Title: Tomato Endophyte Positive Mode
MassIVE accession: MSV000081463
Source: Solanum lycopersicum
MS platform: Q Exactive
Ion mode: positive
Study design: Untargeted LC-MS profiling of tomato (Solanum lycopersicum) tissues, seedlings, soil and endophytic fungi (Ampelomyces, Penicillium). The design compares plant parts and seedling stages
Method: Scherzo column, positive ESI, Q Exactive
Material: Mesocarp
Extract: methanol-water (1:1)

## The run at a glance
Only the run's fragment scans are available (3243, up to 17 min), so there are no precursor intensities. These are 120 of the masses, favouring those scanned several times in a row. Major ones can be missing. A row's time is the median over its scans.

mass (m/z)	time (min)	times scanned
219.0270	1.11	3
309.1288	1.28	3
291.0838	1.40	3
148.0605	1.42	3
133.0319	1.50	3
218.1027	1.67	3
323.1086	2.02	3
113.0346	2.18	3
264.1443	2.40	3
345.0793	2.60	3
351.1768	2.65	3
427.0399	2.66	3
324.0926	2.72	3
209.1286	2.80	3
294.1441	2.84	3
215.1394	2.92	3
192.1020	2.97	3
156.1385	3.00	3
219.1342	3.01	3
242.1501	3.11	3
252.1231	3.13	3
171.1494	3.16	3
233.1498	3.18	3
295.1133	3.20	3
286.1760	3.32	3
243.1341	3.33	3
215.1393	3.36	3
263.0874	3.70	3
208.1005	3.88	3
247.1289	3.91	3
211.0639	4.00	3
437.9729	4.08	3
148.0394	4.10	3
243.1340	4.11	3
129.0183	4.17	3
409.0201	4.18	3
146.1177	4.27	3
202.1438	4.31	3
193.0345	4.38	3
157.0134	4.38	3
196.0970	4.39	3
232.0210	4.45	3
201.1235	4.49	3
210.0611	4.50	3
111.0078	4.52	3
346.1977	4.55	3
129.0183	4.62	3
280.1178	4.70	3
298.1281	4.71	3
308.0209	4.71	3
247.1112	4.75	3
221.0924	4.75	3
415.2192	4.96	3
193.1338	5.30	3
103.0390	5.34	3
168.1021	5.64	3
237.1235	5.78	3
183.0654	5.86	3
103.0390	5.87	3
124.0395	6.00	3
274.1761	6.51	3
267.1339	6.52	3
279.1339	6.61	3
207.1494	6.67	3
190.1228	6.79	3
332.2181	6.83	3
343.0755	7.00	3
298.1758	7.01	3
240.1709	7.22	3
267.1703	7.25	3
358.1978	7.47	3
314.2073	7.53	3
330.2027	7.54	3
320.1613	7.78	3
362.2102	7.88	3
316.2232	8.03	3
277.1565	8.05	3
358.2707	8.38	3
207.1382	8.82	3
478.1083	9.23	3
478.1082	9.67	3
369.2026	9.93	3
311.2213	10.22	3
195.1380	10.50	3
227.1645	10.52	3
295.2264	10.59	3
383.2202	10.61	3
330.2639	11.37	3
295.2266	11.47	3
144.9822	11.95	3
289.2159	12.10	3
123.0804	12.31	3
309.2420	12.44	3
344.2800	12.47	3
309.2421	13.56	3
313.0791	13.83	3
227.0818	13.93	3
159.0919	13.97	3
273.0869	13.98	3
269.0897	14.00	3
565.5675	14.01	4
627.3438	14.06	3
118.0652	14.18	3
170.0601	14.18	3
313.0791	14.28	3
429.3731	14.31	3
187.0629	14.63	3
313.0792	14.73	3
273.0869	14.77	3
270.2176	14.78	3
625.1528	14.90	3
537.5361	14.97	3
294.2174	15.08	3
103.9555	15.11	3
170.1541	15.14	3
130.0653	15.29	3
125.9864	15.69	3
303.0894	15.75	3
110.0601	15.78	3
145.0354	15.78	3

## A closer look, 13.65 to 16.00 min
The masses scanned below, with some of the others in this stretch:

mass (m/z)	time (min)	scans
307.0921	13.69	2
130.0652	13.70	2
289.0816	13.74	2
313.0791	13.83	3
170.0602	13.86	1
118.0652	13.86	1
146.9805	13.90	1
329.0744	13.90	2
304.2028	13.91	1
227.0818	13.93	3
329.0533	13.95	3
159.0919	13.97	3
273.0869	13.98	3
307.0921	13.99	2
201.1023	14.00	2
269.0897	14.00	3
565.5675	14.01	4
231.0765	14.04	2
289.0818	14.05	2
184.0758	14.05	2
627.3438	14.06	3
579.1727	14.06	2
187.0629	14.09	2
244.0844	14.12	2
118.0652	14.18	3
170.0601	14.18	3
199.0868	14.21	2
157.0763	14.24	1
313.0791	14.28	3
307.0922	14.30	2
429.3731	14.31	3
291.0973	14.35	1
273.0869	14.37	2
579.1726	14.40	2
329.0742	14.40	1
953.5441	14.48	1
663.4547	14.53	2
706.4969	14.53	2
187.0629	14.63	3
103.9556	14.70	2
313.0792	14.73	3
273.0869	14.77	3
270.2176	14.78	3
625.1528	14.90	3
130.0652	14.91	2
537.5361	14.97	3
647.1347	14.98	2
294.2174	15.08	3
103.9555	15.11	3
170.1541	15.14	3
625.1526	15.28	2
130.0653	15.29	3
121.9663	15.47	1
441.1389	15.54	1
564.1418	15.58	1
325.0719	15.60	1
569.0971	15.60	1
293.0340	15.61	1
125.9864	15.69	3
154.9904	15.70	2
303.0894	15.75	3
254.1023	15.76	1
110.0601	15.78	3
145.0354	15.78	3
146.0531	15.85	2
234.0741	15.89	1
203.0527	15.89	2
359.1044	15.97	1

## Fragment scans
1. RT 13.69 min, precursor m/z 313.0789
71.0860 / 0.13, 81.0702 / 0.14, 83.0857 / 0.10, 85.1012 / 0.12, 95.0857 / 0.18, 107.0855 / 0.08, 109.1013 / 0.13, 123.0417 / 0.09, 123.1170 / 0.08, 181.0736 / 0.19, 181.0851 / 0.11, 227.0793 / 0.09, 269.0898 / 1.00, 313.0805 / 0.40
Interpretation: [M+Na]+ of C14H14N2O5; best candidate, uncertain: Malonyltryptophan, O=C(O)CC(=O)NC(Cc1c[nH]c2ccccc12)C(=O)O. Estimated probability 0.56. Likely class: Carboxylic acids and derivatives. Another ion of the same compound would help confirm this.
Peaks: 81.0702 C6H9+; 83.0857 C6H11+; 95.0857 C7H11+; 107.0855 C8H11+; 123.0417 C5H8NaO2+; 181.0736 C10H10N2Na+; 227.0793 C11H12N2NaO2+; 269.0898 C13H14N2NaO3+; 313.0805 C14H14N2NaO5+ precursor

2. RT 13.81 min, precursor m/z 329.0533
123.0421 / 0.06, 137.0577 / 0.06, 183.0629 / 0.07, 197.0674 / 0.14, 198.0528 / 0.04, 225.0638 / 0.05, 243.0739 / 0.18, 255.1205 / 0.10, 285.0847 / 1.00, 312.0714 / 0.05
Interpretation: Tentative composition C14H14KN2O5+. Another ion of the same compound would help confirm this. Some main peaks are unassigned, so the spectrum may be mixed.

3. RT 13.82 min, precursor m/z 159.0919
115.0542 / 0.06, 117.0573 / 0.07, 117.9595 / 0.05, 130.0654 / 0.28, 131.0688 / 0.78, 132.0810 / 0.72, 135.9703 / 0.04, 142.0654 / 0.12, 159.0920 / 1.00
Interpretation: Likely formula C10H10N2 ([M+H]+, ion C10H11N2+). Estimated probability 0.72.
Candidates for C10H10N2 [M+H]+, with the chance of each: 1,2,3,4-tetrahydropyrrolo[2,3-b]indole, c1ccc2c3c([nH]c2c1)NCC3 (0.07); 2-(1H-indol-3-yl)ethanimine, N=CCc1c[nH]c2ccccc12 (0.06); 1,2,3,4-tetrahydropyrrolo[3,4-b]indole, c1ccc2c3c([nH]c2c1)CNC3 (0.04); other (0.83)
Peaks: 115.0542 C9H7+; 130.0654 C9H8N+; 132.0810 C9H10N+; 142.0654 C10H8N+; 159.0920 C10H11N2+ precursor

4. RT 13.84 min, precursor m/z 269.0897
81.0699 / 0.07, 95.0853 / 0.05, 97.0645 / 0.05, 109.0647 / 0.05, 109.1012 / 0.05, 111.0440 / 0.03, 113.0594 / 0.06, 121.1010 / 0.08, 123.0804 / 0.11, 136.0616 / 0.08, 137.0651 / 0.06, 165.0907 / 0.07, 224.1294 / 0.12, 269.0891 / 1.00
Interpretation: Composition C13H14N2NaO3+; not identified further. Estimated probability 0.98. Likely class: Carboxylic acids and derivatives. May be an in-source fragment.
Peaks: 81.0699 C6H9+; 95.0853 C7H11+; 97.0645 C6H9O+; 109.0647 C7H9O+; 111.0440 C6H7O2+; 113.0594 C6H9O2+; 121.1010 C9H13+; 123.0804 C8H11O+; 165.0907 C10H13O2+; 269.0891 C13H14N2NaO3+ precursor

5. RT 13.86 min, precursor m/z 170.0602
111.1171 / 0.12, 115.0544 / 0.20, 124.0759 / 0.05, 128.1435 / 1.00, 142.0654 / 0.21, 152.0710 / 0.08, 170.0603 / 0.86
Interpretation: Tentative composition C11H8NO+.

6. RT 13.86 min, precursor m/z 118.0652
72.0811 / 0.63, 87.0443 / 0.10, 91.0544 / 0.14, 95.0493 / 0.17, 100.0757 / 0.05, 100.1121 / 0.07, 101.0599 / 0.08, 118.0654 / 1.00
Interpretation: Tentative composition C8H8N+. May be an in-source fragment.

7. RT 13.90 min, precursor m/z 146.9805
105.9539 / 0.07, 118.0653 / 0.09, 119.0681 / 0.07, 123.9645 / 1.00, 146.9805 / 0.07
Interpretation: Reads as inorganic or metal-containing ion. Estimated probability 0.80.

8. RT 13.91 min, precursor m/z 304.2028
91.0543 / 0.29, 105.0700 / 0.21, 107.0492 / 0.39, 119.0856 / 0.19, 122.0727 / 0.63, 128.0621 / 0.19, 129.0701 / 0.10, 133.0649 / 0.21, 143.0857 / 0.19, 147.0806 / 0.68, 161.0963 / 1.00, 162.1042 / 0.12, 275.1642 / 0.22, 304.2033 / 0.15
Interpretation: By mass alone: 143.0857 C11H11+, 129.0701 C10H9+, 119.0856 C9H11+, 107.0492 C7H7O+, 105.0700 C8H9+, 91.0543 C7H7+. Formula candidates: C17H26N3O2+ 0.15. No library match.

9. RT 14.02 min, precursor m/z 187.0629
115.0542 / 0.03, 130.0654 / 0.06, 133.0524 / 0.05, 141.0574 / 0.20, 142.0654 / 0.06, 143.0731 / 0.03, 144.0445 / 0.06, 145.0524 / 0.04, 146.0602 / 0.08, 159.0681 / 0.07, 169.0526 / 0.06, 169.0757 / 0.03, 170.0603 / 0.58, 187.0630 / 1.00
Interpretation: Likely calcium adduct ion: CaC5H13N3O2+. Estimated probability 0.77.

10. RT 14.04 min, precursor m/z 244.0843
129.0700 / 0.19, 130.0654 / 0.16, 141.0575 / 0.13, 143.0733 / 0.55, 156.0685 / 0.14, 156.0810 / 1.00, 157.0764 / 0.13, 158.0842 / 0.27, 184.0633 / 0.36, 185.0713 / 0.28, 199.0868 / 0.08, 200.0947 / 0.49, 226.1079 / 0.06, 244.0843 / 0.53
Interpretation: Neutral losses: CO2 to 200.0947, C2H4O2 to 184.0633, C3H2O3 to 158.0842. No formula scored well. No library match.

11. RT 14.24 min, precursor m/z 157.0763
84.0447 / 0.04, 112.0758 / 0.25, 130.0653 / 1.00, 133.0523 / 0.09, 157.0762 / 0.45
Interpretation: Tentative composition C10H9N2+. Estimated probability 0.79.
Candidates for C10H8N2 [M+H]+, with the chance of each: quinolin-4-ylmethanimine, N=Cc1ccnc2ccccc12 (0.09); 3-(isocyanomethyl)-1H-indole, [C-]#[N+]Cc1c[nH]c2ccccc12 (0.03); other (0.88)
Peaks: 130.0653 C9H8N+; 157.0762 C10H9N2+ precursor

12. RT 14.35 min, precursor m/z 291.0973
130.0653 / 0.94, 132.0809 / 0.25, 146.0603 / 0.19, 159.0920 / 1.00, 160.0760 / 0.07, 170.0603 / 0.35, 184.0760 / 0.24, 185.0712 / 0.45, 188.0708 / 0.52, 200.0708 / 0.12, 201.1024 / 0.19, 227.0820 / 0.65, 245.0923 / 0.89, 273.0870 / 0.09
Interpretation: [M+H]+ of C14H14N2O5; best candidate, uncertain: Malonyltryptophan, O=C(O)CC(=O)NC(Cc1c[nH]c2ccccc12)C(=O)O. Estimated probability 0.52. Likely class: Carboxylic acids and derivatives.
Candidates for C14H14N2O5 [M+H]+, with the chance of each: Malonyltryptophan, O=C(O)CC(=O)NC(Cc1c[nH]c2ccccc12)C(=O)O (0.52); other (0.48)
Peaks: 130.0653 C9H8N+; 132.0809 C9H10N+; 146.0603 C9H8NO+; 159.0920 C10H11N2+; 160.0760 C10H10NO+; 170.0603 C11H8NO+; 184.0760 C12H10NO+; 185.0712 C11H9N2O+; 188.0708 C11H10NO2+; 200.0708 C12H10NO2+; 201.1024 C12H13N2O+; 227.0820 C13H11N2O2+; 245.0923 C13H13N2O3+; 273.0870 C14H13N2O4+

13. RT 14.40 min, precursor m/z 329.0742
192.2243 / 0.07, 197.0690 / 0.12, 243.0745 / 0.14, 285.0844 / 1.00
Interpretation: Tentative composition C14H14N2NaO6+. Estimated probability 0.59.
Peaks: 197.0690 C10H10N2NaO+; 243.0745 C11H12N2NaO3+; 285.0844 C13H14N2NaO4+

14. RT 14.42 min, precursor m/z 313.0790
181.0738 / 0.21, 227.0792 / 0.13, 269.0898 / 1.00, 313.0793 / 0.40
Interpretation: Likely Malonyltryptophan, O=C(O)CC(=O)NC(Cc1c[nH]c2ccccc12)C(=O)O or a close isomer (C14H14N2O5, [M+Na]+). Estimated probability 0.79. Likely class: Carboxylic acids and derivatives.
Candidates for C14H14N2O5 [M+Na]+, with the chance of each: Malonyltryptophan, O=C(O)CC(=O)NC(Cc1c[nH]c2ccccc12)C(=O)O (0.47); other (0.53)
Peaks: 181.0738 C10H10N2Na+; 227.0792 C11H12N2NaO2+; 269.0898 C13H14N2NaO3+; 313.0793 C14H14N2NaO5+ precursor

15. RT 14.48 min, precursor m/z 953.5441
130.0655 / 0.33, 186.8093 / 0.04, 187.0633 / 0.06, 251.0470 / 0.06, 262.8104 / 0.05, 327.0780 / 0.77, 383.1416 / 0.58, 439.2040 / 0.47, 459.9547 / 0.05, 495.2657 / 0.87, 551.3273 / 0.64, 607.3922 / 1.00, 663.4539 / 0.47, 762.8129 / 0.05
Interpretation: Tentative composition C56H74N4NaO8+. Another ion of the same compound would help confirm this. Estimated probability 0.65.
Peaks: 130.0655 C9H8N+

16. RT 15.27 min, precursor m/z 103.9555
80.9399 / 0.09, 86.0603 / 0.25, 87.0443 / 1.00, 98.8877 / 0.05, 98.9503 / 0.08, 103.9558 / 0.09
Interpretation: No formula scored well. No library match.

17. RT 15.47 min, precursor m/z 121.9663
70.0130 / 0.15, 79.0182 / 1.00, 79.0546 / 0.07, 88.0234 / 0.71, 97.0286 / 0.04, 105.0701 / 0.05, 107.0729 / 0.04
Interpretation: No formula scored well. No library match.

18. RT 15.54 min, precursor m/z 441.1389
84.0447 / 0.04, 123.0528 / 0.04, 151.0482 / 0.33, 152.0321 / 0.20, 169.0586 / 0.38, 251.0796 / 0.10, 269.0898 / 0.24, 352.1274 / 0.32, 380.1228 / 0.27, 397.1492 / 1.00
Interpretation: Neutral losses: CO2 to 397.1492. Formula candidates: C17H27N2NaO8P+ 0.14. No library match.

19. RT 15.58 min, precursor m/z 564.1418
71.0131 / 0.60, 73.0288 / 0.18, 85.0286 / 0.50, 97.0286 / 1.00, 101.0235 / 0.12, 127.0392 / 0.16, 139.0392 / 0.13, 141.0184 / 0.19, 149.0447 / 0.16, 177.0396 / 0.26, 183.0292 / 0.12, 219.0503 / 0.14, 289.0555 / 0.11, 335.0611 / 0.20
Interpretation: Likely Trigalacturonic acid, O=C(O)C1OC(OC2C(C(=O)O)OC(OC3C(C(=O)O)OC(O)C(O)C3O)C(O)C2O)C(O)C(O)C1O or a close isomer (C18H26O19, [M+NH4]+). Estimated probability 0.75.
Candidates for C18H26O19 [M+NH4]+, with the chance of each: Trigalacturonic acid, O=C(O)C1OC(OC2C(C(=O)O)OC(OC3C(C(=O)O)OC(O)C(O)C3O)C(O)C2O)C(O)C(O)C1O (0.22); O=CC(O)C(O)C(OC1OC(C(=O)O)C(OC2OC(C(=O)O)C(O)C(O)C2O)C(O)C1O)C(O)C(=O)O (0.04); other (0.74)
Peaks: 71.0131 C3H3O2+; 73.0288 C3H5O2+; 85.0286 C4H5O2+; 97.0286 C5H5O2+; 101.0235 C4H5O3+; 127.0392 C6H7O3+; 139.0392 C7H7O3+; 141.0184 C6H5O4+; 149.0447 C5H9O5+; 177.0396 C6H9O6+; 183.0292 C8H7O5+; 219.0503 C8H11O7+; 289.0555 C11H13O9+; 335.0611 C12H15O11+

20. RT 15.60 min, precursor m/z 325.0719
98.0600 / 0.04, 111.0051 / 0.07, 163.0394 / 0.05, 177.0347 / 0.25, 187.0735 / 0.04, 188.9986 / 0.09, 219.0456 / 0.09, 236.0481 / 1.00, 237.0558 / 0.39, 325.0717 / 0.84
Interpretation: Formula candidates: C13H18NaO6S+ 0.10. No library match.

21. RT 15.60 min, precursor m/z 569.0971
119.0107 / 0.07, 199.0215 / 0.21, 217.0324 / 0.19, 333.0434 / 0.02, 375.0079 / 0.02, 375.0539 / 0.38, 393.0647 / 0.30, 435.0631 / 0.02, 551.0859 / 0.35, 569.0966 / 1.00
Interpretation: Comes out with scan 19, and together they fit one molecule, C18H26O19, as [M+NH4]+ there and [M+Na]+ here. [M+Na]+ of C18H26O19; a weak lead is Trigalacturonic acid, O=C(O)C1OC(OC2C(C(=O)O)OC(OC3C(C(=O)O)OC(O)C(O)C3O)C(O)C2O)C(O)C(O)C1O or something close to it. Estimated probability 0.65.
Peaks: 119.0107 C5H4NaO2+; 199.0215 C6H8NaO6+; 217.0324 C6H10NaO7+; 333.0434 C10H14NaO11+; 375.0539 C12H16NaO12+; 393.0647 C12H18NaO13+; 435.0631 C12H19O17+; 551.0859 C18H24NaO18+; 569.0966 C18H26NaO19+ precursor

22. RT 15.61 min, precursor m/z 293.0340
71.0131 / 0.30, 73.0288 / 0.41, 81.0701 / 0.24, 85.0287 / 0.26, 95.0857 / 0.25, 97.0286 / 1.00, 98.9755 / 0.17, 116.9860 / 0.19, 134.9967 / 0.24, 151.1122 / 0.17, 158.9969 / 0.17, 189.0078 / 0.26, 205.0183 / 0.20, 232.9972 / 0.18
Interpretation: By mass alone: 97.0286 C5H5O2+, 95.0857 C7H11+, 85.0287 C4H5O2+, 81.0701 C6H9+, 73.0288 C3H5O2+, 71.0131 C3H3O2+. Formula candidates: C10H15O6P2+ 0.29. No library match.

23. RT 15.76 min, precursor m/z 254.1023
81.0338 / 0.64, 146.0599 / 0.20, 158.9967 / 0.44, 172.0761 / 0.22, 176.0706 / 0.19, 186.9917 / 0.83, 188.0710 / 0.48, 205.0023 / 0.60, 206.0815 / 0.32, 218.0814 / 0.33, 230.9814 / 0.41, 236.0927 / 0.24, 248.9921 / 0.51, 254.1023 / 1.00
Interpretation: Tentative composition C12H16NO5+. Estimated probability 0.70.
Candidates, with the chance of each: O=Cc1ccc2n1CC1(CC(O)C(CO)O1)OC2 as [M+H]+ (0.13); O=Cc1ccc2n1CC1(CC(O)C(O)CO1)OC2 as [M+H]+ (0.06); O=C(CNc1ccc(O)cc1)C(O)C(O)C(O)CO as [M+H-H2O]+ (in silico) (0.05); other (0.76)
Peaks: 81.0338 C5H5O+; 146.0599 C9H8NO+; 172.0761 C11H10NO+; 176.0706 C10H10NO2+; 188.0710 C11H10NO2+; 206.0815 C11H12NO3+; 218.0814 C12H12NO3+; 236.0927 C12H14NO4+; 254.1023 C12H16NO5+ precursor

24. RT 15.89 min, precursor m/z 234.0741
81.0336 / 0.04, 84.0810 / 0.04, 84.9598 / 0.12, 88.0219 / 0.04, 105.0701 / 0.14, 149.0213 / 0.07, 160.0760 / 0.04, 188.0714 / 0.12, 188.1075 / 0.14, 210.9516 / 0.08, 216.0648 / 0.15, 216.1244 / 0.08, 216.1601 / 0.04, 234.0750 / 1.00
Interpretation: Tentative composition C10H13NNaO4+.

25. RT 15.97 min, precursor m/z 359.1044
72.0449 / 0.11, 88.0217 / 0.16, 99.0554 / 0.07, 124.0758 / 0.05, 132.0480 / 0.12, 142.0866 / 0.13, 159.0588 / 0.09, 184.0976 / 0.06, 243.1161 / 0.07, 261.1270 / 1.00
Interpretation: [M+H]+ of C11H23N2O7PS; best candidate, uncertain: Phosphopantetheine, CC(C)(COP(=O)(O)O)C(O)C(=O)NCCC(=O)NCCS. Estimated probability 0.65. Likely class: Organic phosphoric acids and derivatives.
Candidates for C11H23N2O7PS [M+H]+, with the chance of each: Phosphopantetheine, CC(C)(COP(=O)(O)O)C(O)C(=O)NCCC(=O)NCCS (0.65); other (0.35)
Peaks: 72.0449 C3H6NO+; 88.0217 C3H6NS+; 99.0554 C4H7N2O+; 124.0758 C7H10NO+; 132.0480 C5H10NOS+; 142.0866 C7H12NO2+; 159.0588 C6H11N2OS+; 184.0976 C9H14NO3+; 261.1270 C11H21N2O3S+

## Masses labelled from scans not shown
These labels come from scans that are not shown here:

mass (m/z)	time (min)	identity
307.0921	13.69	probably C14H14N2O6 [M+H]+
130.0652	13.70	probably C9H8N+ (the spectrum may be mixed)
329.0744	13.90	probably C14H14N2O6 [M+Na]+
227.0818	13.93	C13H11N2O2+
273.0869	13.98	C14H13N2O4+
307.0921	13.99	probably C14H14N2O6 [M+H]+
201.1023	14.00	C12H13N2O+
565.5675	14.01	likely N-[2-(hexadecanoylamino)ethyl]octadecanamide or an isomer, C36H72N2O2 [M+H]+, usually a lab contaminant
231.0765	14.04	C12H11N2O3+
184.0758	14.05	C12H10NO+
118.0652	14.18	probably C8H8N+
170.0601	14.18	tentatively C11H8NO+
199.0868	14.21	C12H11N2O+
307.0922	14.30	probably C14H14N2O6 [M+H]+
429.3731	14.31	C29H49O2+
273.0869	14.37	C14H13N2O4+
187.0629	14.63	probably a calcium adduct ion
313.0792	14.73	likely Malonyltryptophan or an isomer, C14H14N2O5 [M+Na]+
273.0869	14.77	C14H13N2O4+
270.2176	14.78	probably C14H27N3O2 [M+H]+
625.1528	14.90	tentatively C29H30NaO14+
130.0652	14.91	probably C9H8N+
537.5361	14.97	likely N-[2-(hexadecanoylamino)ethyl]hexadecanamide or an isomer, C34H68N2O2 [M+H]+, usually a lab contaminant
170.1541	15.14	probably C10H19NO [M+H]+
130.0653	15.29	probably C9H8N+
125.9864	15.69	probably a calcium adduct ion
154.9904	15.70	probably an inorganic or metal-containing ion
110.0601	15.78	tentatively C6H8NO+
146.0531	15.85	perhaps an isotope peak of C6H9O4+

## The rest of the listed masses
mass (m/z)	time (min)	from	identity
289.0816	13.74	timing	probably [M+H-H2O]+ of the molecule that gives 307.0921 (C14H14N2O6)
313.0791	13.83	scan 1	tentatively Malonyltryptophan, C14H14N2O5 [M+Na]+
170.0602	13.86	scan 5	tentatively C11H8NO+
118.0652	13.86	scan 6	tentatively C8H8N+
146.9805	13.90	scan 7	probably an inorganic or metal-containing ion
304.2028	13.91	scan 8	no label
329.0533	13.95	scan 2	tentatively C14H14KN2O5+ (the spectrum may be mixed)
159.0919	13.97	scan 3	probably C10H10N2 [M+H]+
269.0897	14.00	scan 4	C13H14N2NaO3+
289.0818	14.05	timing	probably [M+H-H2O]+ of the molecule that gives 307.0921 (C14H14N2O6)
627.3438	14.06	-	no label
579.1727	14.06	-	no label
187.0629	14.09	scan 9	probably a calcium adduct ion
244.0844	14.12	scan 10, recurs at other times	no label (perhaps background, or a peak's tail)
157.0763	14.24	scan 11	tentatively C10H9N2+
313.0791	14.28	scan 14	likely Malonyltryptophan or an isomer, C14H14N2O5 [M+Na]+
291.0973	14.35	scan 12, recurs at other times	tentatively Malonyltryptophan, C14H14N2O5 [M+H]+ (perhaps background, or a peak's tail)
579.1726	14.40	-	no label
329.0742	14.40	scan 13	tentatively C14H14N2NaO6+
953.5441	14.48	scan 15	tentatively C56H74N4NaO8+
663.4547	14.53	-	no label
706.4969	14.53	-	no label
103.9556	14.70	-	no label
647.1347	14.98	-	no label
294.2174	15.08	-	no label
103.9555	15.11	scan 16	no label
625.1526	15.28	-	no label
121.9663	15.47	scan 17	no label
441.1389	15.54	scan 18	no label
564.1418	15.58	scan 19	likely Trigalacturonic acid or an isomer, C18H26O19 [M+NH4]+
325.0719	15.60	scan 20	no label
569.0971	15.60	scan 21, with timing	probably [M+Na]+ of the molecule that gives 564.1418 (likely Trigalacturonic acid or an isomer)
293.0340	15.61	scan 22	no label
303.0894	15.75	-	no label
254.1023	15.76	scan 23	tentatively C12H16NO5+
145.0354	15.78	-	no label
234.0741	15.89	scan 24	tentatively C10H13NNaO4+
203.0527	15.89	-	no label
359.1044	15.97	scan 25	tentatively Phosphopantetheine, C11H23N2O7PS [M+H]+

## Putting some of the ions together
- At 13.69 min, 2 masses probably come from one molecule, C14H14N2O6: 307.0921 [M+H]+ and 289.0816 [M+H-H2O]+.
- At 13.99 min, 2 masses probably come from one molecule, C14H14N2O6: 307.0921 [M+H]+ and 289.0818 [M+H-H2O]+.
- At 15.58 min, 2 masses probably come from one molecule, likely Trigalacturonic acid or an isomer (C18H26O19): 564.1418 [M+NH4]+ and 569.0971 [M+Na]+.